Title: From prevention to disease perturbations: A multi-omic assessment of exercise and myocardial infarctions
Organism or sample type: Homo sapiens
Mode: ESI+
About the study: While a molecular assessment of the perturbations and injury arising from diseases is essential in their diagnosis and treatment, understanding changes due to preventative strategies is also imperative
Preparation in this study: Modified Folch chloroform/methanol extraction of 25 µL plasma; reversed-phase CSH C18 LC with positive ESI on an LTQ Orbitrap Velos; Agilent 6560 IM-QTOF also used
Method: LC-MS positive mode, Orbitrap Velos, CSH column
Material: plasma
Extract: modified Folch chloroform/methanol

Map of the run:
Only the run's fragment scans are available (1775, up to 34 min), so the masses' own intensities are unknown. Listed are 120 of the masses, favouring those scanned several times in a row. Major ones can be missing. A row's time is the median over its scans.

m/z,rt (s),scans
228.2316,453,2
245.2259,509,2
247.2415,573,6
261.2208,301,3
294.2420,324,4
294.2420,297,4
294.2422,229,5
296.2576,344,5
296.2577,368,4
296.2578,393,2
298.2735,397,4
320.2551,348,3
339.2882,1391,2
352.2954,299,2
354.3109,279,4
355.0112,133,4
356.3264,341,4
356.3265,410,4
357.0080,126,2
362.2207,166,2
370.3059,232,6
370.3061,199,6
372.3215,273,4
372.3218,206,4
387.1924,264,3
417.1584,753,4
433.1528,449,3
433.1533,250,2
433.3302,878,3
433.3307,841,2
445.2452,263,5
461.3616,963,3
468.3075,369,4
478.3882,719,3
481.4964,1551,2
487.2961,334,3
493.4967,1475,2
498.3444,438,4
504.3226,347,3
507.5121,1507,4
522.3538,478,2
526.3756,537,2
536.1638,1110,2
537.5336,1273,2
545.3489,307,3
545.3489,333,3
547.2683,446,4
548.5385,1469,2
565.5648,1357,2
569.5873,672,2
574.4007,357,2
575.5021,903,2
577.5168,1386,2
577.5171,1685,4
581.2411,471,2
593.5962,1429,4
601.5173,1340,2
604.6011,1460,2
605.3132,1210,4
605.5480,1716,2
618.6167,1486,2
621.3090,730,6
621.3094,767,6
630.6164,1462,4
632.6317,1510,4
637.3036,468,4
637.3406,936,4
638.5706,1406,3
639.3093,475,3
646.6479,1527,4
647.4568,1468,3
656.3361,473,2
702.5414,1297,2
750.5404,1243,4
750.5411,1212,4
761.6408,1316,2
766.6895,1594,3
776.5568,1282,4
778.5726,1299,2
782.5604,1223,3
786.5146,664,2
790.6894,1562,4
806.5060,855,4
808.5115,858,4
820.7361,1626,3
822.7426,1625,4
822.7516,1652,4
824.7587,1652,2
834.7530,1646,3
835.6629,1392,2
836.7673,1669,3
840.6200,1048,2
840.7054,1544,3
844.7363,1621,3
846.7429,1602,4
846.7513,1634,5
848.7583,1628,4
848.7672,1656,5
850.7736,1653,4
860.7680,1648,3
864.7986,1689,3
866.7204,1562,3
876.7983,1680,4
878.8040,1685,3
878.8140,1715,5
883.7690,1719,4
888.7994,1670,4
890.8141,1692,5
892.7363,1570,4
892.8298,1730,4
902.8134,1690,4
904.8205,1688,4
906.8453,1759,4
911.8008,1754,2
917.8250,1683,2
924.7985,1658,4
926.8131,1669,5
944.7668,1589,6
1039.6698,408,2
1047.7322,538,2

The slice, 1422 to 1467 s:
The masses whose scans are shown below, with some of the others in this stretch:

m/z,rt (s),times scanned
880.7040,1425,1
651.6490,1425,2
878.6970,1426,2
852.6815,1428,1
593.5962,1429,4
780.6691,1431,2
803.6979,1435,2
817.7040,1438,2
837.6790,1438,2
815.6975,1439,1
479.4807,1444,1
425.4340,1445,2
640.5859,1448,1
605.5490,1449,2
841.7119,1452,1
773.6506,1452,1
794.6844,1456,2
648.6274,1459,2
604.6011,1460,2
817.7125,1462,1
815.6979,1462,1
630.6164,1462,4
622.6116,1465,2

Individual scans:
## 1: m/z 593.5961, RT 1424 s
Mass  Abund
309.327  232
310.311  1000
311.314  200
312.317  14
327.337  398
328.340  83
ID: Likely CCCCCCCCCCCCCCCCCC(=O)NCCNC(=O)CCCCCCCCCCCCCCCCC or a close isomer (C38H76N2O2, [M+H]+). Likely class: Fatty Acyls.
Fragment ions:
327.337 = C20H43N2O+
310.311 = C20H40NO+
309.327 = C20H41N2+

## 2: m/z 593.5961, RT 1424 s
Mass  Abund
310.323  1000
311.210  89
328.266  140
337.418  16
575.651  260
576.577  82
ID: Tentative composition C38H77N2O2+.
Chance of each structure for C38H76N2O2 [M+H]+:
22% CCCCCCCCCCCCCCCCCC(=O)NCCNC(=O)CCCCCCCCCCCCCCCCC
78% something else

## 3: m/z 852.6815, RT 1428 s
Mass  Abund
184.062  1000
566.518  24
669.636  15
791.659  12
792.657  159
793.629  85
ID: Tentative composition C50H95NO7P+. A better scan would help confirm this.

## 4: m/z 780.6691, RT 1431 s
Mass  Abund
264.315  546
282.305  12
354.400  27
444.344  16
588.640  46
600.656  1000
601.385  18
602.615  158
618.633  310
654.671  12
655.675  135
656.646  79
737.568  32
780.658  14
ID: C47H90NO7+; most likely C47H91NO8 as [M+H-H2O]+. No structure assigned. A better scan would help confirm this.
Fragment ions:
655.675 = C46H87O+

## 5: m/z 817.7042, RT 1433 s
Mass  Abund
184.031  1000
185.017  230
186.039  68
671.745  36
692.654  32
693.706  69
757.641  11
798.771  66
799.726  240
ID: Likely the lipid SM 42:1;O2 (C47H95N2O6P, [M+H]+). What was isolated is the M+2 isotope of that ion.

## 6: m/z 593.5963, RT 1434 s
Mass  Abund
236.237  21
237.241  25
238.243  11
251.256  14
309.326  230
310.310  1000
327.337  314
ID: Likely CCCCCCCCCCCCCCCCCC(=O)NCCNC(=O)CCCCCCCCCCCCCCCCC or a close isomer (C38H76N2O2, [M+H]+). Likely class: Fatty Acyls.
Fragment ions:
327.337 = C20H43N2O+
310.310 = C20H40NO+
309.326 = C20H41N2+

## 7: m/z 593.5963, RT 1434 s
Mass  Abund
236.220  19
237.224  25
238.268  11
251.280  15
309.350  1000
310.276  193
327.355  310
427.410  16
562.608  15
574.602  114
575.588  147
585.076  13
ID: C38H77N2O2+; most likely C38H76N2O2 as [M+H]+. No structure assigned. A better scan would help confirm this.
Fragment ions:
575.588 = C38H75N2O+
309.350 = C22H45+
Chance of each structure for C38H76N2O2 [M+H]+:
33% CCCCCCCCCCCCCCCCCC(=O)NCCNC(=O)CCCCCCCCCCCCCCCCC
67% something else

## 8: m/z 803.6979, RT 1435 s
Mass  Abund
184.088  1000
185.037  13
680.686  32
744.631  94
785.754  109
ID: Tentatively the lipid SM 41:0;O2 (C46H95N2O6P, [M+H]+).

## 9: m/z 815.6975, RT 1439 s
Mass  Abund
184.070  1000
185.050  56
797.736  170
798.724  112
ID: Composition C47H96N2O6P+; not identified further.

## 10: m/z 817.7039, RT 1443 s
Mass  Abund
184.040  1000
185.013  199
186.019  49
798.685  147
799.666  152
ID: Tentative composition C47H96N2O6P+. What was isolated is the M+2 isotope of that ion.

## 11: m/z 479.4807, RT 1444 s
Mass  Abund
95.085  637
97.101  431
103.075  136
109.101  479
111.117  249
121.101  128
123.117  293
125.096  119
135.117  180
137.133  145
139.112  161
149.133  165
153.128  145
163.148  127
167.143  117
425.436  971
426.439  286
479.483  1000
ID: Tentative composition C32H63O2+.
Fragment ions:
479.483 = C32H63O2+ precursor
425.436 = C28H57O2+
167.143 = C11H19O+
163.148 = C12H19+
153.128 = C10H17O+
149.133 = C11H17+
139.112 = C9H15O+
137.133 = C10H17+
135.117 = C10H15+
125.096 = C8H13O+
123.117 = C9H15+
121.101 = C9H13+
111.117 = C8H15+
109.101 = C8H13+
103.075 = C5H11O2+
97.101 = C7H13+
95.085 = C7H11+

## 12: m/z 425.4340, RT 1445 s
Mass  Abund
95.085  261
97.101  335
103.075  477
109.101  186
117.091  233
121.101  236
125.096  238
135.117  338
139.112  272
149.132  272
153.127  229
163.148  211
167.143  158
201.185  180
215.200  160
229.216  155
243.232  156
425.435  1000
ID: Composition C28H57O2+; not identified further.
Fragment ions:
425.435 = C28H57O2+ precursor
243.232 = C15H31O2+
229.216 = C14H29O2+
215.200 = C13H27O2+
201.185 = C12H25O2+
167.143 = C11H19O+
163.148 = C12H19+
153.127 = C10H17O+
149.132 = C11H17+
139.112 = C9H15O+
135.117 = C10H15+
125.096 = C8H13O+
121.101 = C9H13+
117.091 = C6H13O2+
109.101 = C8H13+
103.075 = C5H11O2+
97.101 = C7H13+
95.085 = C7H11+

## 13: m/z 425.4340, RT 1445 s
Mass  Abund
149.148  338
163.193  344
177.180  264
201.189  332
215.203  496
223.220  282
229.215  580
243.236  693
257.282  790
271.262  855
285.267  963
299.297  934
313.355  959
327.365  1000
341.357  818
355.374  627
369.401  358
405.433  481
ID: C28H57O2+; most likely C28H56O2 as [M+H]+. No structure assigned. Some main peaks are unassigned, so the spectrum may be mixed.

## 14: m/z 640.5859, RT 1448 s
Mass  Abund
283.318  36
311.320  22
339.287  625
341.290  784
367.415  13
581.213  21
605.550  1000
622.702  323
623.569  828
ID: Tentative composition C39H78NO5+.

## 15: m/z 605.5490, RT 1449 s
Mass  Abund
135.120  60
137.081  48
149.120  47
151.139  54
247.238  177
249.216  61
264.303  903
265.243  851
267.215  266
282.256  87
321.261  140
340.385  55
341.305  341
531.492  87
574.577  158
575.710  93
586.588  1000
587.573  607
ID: Tentative composition C39H73O4+. Some main peaks are unassigned, so the spectrum may be mixed.

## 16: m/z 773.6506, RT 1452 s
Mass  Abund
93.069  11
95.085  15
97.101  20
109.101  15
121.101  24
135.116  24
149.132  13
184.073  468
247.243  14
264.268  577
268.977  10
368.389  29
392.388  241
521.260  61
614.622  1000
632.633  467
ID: Composition C44H90N2O6P+; not identified further. Likely class: Organic phosphoric acids and derivatives.
Fragment ions:
632.633 = C42H82NO2+
614.622 = C42H80NO+
392.388 = C26H50NO+
264.268 = C18H34N+
184.073 = C5H15NO4P+

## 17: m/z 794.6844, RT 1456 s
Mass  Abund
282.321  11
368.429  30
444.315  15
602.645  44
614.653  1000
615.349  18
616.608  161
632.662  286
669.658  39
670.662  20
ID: Composition C48H92NO7+; not identified further. A better scan would help confirm this.

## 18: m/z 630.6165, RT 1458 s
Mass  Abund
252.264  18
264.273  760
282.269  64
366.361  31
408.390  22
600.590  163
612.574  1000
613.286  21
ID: Composition C42H80NO2+; not identified further. Another ion of the same compound would help confirm this. Some main peaks are unassigned, so the spectrum may be mixed.

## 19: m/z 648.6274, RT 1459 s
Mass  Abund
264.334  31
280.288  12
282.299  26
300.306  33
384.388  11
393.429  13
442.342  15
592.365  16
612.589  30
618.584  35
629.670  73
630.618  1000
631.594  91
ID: Likely the lipid Cer 42:2;O2 (C42H81NO3, [M+H]+).
Fragment ions:
630.618 = C42H80NO2+

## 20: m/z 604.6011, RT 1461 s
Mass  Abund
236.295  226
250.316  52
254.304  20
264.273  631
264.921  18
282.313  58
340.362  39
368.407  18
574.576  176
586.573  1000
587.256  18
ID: Tentative composition C40H78NO2+. A better scan would help confirm this. Some main peaks are unassigned, so the spectrum may be mixed.

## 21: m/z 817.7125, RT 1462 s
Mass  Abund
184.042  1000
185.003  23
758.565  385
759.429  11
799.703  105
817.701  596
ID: Tentative composition C47H98N2O6P+. A better scan would help confirm this.

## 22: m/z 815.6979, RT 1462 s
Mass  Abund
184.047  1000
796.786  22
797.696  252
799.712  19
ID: Tentative composition C47H96N2O6P+.

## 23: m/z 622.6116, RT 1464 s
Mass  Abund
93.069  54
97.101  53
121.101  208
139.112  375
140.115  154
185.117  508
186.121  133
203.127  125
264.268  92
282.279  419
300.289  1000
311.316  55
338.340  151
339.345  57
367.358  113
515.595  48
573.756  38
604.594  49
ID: Composition C40H80NO3+; not identified further.
Fragment ions:
338.340 = C22H44NO+
300.289 = C18H38NO2+
282.279 = C18H36NO+
264.268 = C18H34N+
185.117 = C10H17O3+
139.112 = C9H15O+
121.101 = C9H13+
97.101 = C7H13+
93.069 = C7H9+
Chance of each structure for C40H79NO3 [M+H]+:
19% N-docosanoyl-3-ketodihydrosphingosine, CCCCCCCCCCCCCCCCCCCCCC(=O)NC(CO)C(=O)CCCCCCCCCCCCCCC
81% something else

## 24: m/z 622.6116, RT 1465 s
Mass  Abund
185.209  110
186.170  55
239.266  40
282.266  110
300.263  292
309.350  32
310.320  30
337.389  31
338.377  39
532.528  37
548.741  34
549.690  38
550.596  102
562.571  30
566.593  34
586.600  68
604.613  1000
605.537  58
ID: Tentative composition C40H80NO3+. Some main peaks are unassigned, so the spectrum may be mixed.

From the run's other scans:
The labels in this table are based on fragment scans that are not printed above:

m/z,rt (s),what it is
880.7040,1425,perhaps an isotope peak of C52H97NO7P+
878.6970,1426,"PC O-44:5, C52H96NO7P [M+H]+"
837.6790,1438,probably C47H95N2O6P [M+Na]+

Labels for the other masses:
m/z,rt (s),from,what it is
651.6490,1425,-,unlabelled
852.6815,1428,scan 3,tentatively C50H95NO7P+
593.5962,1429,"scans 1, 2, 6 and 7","likely CCCCCCCCCCCCCCCCCC(=O)NCCNC(=O)CCCCCCCCCCCCCCCCC or an isomer, C38H76N2O2 [M+H]+, usually a lab contaminant"
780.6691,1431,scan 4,probably C47H91NO8 [M+H-H2O]+
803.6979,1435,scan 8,"tentatively SM 41:0;O2, C46H95N2O6P [M+H]+"
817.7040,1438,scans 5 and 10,perhaps an isotope peak of C47H96N2O6P+
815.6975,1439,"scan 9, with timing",probably [M+H]+ of the molecule that gives 837.6790 (C47H95N2O6P)
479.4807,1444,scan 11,tentatively C32H63O2+
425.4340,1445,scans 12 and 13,probably C28H56O2 [M+H]+ (the spectrum may be mixed)
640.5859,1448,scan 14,tentatively C39H78NO5+
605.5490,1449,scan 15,tentatively C39H73O4+ (the spectrum may be mixed)
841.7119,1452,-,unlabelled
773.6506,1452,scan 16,C44H90N2O6P+
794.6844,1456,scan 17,probably C48H92NO7+
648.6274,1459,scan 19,"likely Cer 42:2;O2, C42H81NO3 [M+H]+"
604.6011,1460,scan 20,tentatively C40H78NO2+ (the spectrum may be mixed)
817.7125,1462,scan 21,tentatively C47H98N2O6P+
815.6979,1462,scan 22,tentatively C47H96N2O6P+
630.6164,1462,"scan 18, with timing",probably [M+H-H2O]+ of the molecule that gives 648.6274 (likely Cer 42:2;O2)
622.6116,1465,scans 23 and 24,C40H80NO3+

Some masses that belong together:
- At 1438 s, 2 masses probably come from one molecule, C47H95N2O6P: 837.6790 [M+Na]+ and 815.6975 [M+H]+.
- At 1459 s, 2 masses probably come from one molecule, likely Cer 42:2;O2 (C42H81NO3): 648.6274 [M+H]+ and 630.6164 [M+H-H2O]+.